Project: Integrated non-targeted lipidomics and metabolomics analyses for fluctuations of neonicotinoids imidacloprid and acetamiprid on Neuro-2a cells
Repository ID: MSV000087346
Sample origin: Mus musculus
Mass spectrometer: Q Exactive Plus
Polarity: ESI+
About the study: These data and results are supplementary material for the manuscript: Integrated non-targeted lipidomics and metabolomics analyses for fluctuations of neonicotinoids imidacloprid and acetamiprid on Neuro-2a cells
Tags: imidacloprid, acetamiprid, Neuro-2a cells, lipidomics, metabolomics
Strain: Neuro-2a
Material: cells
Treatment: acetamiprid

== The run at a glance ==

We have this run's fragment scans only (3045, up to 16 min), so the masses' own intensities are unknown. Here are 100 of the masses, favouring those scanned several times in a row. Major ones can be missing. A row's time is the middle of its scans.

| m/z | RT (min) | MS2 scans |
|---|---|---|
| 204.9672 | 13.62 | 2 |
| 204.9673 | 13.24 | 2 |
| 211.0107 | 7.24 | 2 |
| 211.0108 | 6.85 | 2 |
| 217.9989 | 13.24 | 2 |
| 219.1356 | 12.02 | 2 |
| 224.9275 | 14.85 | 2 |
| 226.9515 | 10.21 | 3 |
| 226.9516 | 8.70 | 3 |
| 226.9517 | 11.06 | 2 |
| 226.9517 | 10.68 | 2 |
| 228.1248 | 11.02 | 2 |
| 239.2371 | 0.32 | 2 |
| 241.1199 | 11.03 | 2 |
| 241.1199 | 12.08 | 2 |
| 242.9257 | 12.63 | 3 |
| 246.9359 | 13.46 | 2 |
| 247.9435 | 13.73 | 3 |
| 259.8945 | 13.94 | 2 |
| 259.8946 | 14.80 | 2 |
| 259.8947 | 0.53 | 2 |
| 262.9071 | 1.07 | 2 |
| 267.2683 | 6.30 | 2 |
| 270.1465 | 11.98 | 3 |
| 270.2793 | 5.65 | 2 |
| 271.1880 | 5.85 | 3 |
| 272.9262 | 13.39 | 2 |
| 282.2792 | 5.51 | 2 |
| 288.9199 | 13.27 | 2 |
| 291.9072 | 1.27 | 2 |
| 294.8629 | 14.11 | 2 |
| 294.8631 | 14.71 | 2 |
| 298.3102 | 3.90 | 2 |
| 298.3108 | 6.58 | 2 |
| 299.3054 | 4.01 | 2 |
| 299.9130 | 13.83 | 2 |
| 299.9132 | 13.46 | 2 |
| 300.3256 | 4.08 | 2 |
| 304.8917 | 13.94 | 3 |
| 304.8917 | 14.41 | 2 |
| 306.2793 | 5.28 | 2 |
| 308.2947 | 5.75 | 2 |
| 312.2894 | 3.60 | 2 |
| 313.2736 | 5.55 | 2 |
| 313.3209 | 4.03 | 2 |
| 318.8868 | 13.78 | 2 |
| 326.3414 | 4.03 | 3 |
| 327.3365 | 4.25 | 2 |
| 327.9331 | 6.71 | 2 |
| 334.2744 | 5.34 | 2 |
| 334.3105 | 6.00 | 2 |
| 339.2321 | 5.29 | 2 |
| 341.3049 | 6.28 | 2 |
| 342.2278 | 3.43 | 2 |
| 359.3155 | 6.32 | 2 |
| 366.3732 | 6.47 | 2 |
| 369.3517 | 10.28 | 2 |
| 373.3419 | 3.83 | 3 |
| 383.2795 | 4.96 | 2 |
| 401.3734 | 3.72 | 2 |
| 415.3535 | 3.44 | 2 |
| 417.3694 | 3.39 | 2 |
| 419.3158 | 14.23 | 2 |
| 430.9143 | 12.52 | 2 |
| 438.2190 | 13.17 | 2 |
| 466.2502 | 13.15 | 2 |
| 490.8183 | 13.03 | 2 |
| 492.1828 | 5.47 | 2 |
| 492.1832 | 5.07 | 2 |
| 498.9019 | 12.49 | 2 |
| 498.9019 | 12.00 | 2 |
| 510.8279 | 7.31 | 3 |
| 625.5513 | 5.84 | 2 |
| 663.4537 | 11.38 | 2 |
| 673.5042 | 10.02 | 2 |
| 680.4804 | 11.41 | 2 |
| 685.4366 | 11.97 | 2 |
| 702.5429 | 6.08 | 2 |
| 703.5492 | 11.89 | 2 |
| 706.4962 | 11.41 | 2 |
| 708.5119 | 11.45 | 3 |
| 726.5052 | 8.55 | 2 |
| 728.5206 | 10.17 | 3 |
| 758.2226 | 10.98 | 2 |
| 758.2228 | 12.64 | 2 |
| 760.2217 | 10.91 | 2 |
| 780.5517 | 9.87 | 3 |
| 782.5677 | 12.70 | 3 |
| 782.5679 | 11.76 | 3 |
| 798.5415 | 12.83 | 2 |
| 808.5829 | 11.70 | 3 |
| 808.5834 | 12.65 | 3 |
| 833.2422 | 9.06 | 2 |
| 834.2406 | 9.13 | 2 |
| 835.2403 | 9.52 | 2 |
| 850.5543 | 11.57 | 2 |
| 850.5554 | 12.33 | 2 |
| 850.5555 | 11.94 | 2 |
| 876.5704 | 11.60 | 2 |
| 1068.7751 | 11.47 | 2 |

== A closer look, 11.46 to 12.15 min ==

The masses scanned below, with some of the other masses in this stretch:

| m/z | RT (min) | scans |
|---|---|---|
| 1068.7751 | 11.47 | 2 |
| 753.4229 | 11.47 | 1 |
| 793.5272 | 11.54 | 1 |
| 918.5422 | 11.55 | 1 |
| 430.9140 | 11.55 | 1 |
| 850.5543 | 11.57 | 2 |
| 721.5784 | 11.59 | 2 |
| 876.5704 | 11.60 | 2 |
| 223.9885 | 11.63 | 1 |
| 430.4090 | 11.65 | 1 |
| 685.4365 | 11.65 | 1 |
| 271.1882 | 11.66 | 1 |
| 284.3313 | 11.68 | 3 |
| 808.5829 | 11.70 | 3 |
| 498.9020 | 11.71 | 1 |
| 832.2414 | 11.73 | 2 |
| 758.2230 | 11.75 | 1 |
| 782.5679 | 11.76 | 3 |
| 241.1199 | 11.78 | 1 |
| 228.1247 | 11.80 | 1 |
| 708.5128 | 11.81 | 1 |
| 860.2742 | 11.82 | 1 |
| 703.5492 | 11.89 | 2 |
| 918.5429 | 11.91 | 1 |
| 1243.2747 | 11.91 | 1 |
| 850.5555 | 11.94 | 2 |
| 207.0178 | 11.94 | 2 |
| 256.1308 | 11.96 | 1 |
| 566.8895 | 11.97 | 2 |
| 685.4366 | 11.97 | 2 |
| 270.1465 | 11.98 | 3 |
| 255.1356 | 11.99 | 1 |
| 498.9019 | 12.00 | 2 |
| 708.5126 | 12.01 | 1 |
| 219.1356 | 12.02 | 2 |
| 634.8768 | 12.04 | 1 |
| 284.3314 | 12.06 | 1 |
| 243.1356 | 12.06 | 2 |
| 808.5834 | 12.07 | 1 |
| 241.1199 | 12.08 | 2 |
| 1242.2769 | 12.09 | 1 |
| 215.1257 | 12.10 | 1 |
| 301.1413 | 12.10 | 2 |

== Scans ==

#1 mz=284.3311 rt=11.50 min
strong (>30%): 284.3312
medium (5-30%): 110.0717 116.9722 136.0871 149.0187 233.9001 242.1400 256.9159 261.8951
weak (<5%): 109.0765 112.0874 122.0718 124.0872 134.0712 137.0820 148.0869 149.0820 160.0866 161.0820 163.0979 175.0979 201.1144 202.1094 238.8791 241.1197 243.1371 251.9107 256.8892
No annotation.

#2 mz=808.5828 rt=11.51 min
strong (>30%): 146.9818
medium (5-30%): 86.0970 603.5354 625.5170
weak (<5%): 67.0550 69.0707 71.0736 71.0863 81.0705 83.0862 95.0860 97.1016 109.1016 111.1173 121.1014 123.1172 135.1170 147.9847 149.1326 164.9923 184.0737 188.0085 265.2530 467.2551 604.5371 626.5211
Likely formula C44H84NO8P ([M+Na]+, ion C44H84NNaO8P+).
Peaks:
  146.9818 = C2H5NaO4P+
  95.0860 = C7H11+
  86.0970 = C5H12N+

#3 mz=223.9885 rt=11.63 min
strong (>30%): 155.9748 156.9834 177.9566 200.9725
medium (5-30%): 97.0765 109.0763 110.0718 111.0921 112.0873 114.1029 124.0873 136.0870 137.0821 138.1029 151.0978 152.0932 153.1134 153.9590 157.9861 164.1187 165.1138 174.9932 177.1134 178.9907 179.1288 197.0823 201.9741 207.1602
Not annotated.

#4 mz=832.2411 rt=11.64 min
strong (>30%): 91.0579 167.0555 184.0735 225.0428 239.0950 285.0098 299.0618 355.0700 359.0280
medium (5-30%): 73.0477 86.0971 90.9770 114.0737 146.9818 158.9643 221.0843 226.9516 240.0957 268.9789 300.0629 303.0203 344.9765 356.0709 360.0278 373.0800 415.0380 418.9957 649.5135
Likely siloxane background ion.

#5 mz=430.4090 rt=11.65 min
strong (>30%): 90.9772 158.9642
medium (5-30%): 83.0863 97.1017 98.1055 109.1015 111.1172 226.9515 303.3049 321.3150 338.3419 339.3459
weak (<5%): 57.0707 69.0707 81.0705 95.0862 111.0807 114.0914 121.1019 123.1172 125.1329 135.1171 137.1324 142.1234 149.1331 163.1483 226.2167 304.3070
Low-mass fragments fit 111.1172 C8H15+, 109.1015 C8H13+, 97.1017 C7H13+, 83.0863 C6H11+.

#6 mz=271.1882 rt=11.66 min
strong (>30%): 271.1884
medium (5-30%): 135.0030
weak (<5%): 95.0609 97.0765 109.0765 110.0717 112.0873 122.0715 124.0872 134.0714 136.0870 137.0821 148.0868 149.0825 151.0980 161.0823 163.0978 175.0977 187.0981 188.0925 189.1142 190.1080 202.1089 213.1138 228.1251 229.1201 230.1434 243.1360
Low-mass fragments fit 151.0980 C7H11N4+, 149.0825 C7H9N4+, 148.0868 C8H10N3+, 136.0870 C7H10N3+, 134.0714 C7H8N3+, 124.0872 C6H10N3+, 122.0715 C6H8N3+, 112.0873 C5H10N3+, 110.0717 C5H8N3+, 109.0765 C6H9N2+, 97.0765 C5H9N2+, 95.0609 C5H7N2+.

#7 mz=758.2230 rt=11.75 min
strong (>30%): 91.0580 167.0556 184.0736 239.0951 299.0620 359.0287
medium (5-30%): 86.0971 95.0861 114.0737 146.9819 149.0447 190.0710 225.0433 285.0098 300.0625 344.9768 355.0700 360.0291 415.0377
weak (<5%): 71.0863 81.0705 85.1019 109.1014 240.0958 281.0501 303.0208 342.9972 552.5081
Likely siloxane background ion.

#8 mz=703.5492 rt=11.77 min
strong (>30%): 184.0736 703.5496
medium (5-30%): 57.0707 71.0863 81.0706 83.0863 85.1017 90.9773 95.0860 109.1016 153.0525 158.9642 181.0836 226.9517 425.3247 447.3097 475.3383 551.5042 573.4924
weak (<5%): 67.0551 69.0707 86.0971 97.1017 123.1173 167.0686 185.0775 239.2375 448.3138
Low-mass fragments fit 109.1016 C8H13+, 95.0860 C7H11+, 85.1017 C6H13+, 83.0863 C6H11+, 81.0706 C6H9+, 71.0863 C5H11+, 57.0707 C4H9+.

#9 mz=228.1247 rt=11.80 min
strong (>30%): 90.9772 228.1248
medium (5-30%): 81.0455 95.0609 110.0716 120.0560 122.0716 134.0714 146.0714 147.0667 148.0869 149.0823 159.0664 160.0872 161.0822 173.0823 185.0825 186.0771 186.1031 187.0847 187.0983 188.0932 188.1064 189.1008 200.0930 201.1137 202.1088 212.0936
Mass differences fit HCN to 201.1137, C2H4 to 200.0930, C3H6 to 186.0771. Low-mass fragments fit 160.0872 C9H10N3+, 148.0869 C8H10N3+, 146.0714 C8H8N3+, 134.0714 C7H8N3+, 122.0716 C6H8N3+, 120.0560 C6H6N3+, 110.0716 C5H8N3+, 95.0609 C5H7N2+, 81.0455 C4H5N2+.

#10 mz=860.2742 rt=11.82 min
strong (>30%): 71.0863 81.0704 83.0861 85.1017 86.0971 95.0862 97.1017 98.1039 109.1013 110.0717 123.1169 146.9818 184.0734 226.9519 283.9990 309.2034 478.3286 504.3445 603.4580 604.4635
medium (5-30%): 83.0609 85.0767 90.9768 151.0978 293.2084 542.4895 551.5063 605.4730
Low-mass fragments fit 123.1169 C9H15+, 110.0717 C5H8N3+, 109.1013 C8H13+, 97.1017 C7H13+, 95.0862 C7H11+, 86.0971 C5H12N+, 85.1017 C6H13+, 85.0767 C4H9N2+, 83.0861 C6H11+, 83.0609 C4H7N2+, 81.0704 C6H9+, 71.0863 C5H11+.

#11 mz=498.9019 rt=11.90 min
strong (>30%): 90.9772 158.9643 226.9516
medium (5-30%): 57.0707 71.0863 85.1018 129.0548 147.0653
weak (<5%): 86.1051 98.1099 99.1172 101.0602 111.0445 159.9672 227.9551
Likely salt cluster ion.

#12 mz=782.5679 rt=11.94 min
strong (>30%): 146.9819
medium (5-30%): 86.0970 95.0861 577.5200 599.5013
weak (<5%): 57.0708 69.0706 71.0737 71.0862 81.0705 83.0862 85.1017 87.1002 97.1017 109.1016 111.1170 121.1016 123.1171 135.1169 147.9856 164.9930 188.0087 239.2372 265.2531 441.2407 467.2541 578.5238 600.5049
The ion is C42H82NNaO8P+.
Peaks:
  599.5013 = C37H68NaO4+
  146.9819 = C2H5NaO4P+
  109.1016 = C8H13+
  95.0861 = C7H11+
  86.0970 = C5H12N+

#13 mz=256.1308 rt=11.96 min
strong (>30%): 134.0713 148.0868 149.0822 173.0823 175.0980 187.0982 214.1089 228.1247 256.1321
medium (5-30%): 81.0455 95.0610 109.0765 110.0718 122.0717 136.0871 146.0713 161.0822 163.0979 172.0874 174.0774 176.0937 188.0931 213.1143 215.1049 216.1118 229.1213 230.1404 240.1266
Mass differences fit HCN to 229.1213. Low-mass fragments fit 148.0868 C8H10N3+, 136.0871 C7H10N3+, 134.0713 C7H8N3+, 122.0717 C6H8N3+, 110.0718 C5H8N3+, 109.0765 C6H9N2+, 95.0610 C5H7N2+, 81.0455 C4H5N2+.

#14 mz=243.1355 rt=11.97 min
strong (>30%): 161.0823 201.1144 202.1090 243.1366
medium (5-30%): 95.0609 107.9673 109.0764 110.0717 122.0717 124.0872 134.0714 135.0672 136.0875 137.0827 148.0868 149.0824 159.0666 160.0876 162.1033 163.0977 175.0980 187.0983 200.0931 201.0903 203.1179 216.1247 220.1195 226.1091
The ion is C12H15N6+. Another ion of the same compound would help confirm this.
Peaks:
  243.1366 = C12H15N6+ precursor
  226.1091 = C12H12N5+ loss of NH3
  216.1247 = C11H14N5+ loss of HCN
  203.1179 = C10H13N5+•
  202.1090 = C10H12N5+ loss of C2H3N
  201.1144 = C11H13N4+ loss of CH2N2
  200.0931 = C10H10N5+ loss of C2H5N
  187.0983 = C10H11N4+ loss of C2H4N2
  175.0980 = C9H11N4+ loss of C3H4N2
  163.0977 = C8H11N4+ loss of C4H4N2
  162.1033 = C9H12N3+ loss of C3H3N3
  161.0823 = C8H9N4+ loss of C4H6N2
  160.0876 = C9H10N3+ loss of C3H5N3
  159.0666 = C8H7N4+ loss of C4H8N2
  149.0824 = C7H9N4+ loss of C5H6N2
  148.0868 = C8H10N3+ loss of C4H5N3
  137.0827 = C6H9N4+
  136.0875 = C7H10N3+
  135.0672 = C6H7N4+
  134.0714 = C7H8N3+
  124.0872 = C6H10N3+
  122.0717 = C6H8N3+
  110.0717 = C5H8N3+
  109.0764 = C6H9N2+
  95.0609 = C5H7N2+

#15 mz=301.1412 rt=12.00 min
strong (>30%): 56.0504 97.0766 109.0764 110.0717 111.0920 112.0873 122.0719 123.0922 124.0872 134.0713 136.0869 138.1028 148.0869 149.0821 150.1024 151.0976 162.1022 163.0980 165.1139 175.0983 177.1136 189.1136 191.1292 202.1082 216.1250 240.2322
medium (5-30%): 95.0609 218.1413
Low-mass fragments fit 165.1139 C8H13N4+, 150.1024 C8H12N3+, 148.0869 C8H10N3+, 138.1028 C7H12N3+, 136.0869 C7H10N3+, 134.0713 C7H8N3+, 124.0872 C6H10N3+, 123.0922 C7H11N2+, 122.0719 C6H8N3+, 112.0873 C5H10N3+, 111.0920 C6H11N2+, 110.0717 C5H8N3+, 109.0764 C6H9N2+, 97.0766 C5H9N2+, 95.0609 C5H7N2+.

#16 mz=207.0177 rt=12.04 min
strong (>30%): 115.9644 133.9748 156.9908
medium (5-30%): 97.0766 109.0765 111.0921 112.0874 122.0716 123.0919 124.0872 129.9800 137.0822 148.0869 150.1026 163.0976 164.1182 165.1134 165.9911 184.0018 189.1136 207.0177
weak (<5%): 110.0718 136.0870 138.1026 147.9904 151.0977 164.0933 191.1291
Unknown.

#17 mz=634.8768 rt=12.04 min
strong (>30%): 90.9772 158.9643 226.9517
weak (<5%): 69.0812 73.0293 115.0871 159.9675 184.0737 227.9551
Likely salt cluster ion.

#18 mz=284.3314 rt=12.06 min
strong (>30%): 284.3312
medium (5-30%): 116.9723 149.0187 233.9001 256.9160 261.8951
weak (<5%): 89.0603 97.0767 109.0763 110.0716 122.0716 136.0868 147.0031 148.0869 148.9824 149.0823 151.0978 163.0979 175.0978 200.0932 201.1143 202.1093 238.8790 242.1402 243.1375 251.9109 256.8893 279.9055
Unassigned.

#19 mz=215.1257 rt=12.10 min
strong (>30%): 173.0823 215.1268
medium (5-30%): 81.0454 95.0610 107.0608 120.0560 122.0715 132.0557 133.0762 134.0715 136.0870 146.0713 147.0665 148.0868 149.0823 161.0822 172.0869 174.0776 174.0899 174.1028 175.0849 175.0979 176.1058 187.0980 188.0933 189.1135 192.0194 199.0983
Low-mass fragments fit 148.0868 C8H10N3+, 136.0870 C7H10N3+, 134.0715 C7H8N3+, 133.0762 C8H9N2+, 122.0715 C6H8N3+, 120.0560 C6H6N3+, 107.0608 C6H7N2+, 95.0610 C5H7N2+, 81.0454 C4H5N2+.

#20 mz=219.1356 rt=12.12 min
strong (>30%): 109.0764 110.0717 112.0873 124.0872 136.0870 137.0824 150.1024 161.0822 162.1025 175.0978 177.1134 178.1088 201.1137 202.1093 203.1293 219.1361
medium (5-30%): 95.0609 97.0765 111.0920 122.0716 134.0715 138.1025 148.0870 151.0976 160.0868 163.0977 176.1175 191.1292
Best ion formula, uncertain: C10H15N6+. Another ion of the same compound would help confirm this.
Peaks:
  219.1361 = C10H15N6+ precursor
  202.1093 = C10H12N5+ loss of NH3
  178.1088 = C8H12N5+ loss of C2H3N
  175.0978 = C9H11N4+ loss of CH4N2
  163.0977 = C8H11N4+ loss of C2H4N2
  162.1025 = C9H12N3+ loss of CH3N3
  161.0822 = C8H9N4+ loss of C2H6N2
  160.0868 = C9H10N3+ loss of CH5N3
  151.0976 = C7H11N4+ loss of C3H4N2
  150.1024 = C8H12N3+ loss of C2H3N3
  148.0870 = C8H10N3+ loss of C2H5N3
  138.1025 = C7H12N3+ loss of C3H3N3
  137.0824 = C6H9N4+ loss of C4H6N2
  136.0870 = C7H10N3+ loss of C3H5N3
  134.0715 = C7H8N3+ loss of C3H7N3
  124.0872 = C6H10N3+ loss of C4H5N3
  122.0716 = C6H8N3+ loss of C4H7N3
  112.0873 = C5H10N3+
  111.0920 = C6H11N2+
  110.0717 = C5H8N3+
  109.0764 = C6H9N2+
  97.0765 = C5H9N2+
  95.0609 = C5H7N2+

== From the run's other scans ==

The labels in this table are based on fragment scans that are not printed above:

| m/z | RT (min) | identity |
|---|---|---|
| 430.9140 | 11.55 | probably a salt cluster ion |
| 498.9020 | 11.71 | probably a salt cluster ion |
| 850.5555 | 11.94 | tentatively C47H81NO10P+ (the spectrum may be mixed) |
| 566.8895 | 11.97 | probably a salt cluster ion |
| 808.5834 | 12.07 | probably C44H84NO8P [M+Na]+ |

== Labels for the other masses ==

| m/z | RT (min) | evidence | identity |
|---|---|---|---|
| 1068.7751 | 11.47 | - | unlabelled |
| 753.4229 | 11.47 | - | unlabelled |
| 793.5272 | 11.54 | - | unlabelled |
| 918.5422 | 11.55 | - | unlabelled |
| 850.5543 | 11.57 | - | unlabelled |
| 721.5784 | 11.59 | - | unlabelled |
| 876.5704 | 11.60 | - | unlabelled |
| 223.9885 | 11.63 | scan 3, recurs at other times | unlabelled (perhaps background, or a peak's tail) |
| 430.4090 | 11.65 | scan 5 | unlabelled |
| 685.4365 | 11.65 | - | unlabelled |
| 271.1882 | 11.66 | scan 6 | unlabelled |
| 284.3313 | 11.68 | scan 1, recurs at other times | unlabelled (perhaps background, or a peak's tail) |
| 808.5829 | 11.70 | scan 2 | probably C44H84NO8P [M+Na]+ |
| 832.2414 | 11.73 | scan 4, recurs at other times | probably a siloxane background ion (perhaps background, or a peak's tail) |
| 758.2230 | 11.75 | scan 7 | probably a siloxane background ion |
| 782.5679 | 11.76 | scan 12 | C42H82NNaO8P+ |
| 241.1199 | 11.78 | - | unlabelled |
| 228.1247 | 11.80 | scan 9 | unlabelled |
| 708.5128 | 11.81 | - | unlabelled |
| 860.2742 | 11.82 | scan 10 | unlabelled |
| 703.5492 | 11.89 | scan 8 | unlabelled |
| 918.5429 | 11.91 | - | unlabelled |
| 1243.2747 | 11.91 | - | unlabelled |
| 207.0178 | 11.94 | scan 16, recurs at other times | unlabelled (perhaps background, or a peak's tail) |
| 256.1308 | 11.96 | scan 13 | unlabelled |
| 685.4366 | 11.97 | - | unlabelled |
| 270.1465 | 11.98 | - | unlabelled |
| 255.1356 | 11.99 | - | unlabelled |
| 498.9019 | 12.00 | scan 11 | probably a salt cluster ion |
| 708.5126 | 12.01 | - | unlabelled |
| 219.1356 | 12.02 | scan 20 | tentatively C10H15N6+ |
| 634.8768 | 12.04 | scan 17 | probably a salt cluster ion |
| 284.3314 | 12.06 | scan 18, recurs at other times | unlabelled (perhaps background, or a peak's tail) |
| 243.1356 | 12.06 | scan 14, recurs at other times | probably C12H15N6+ (perhaps background, or a peak's tail) |
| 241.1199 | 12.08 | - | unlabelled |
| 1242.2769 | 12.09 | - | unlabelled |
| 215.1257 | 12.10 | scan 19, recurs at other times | unlabelled (perhaps background, or a peak's tail) |
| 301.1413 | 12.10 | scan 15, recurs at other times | unlabelled (perhaps background, or a peak's tail) |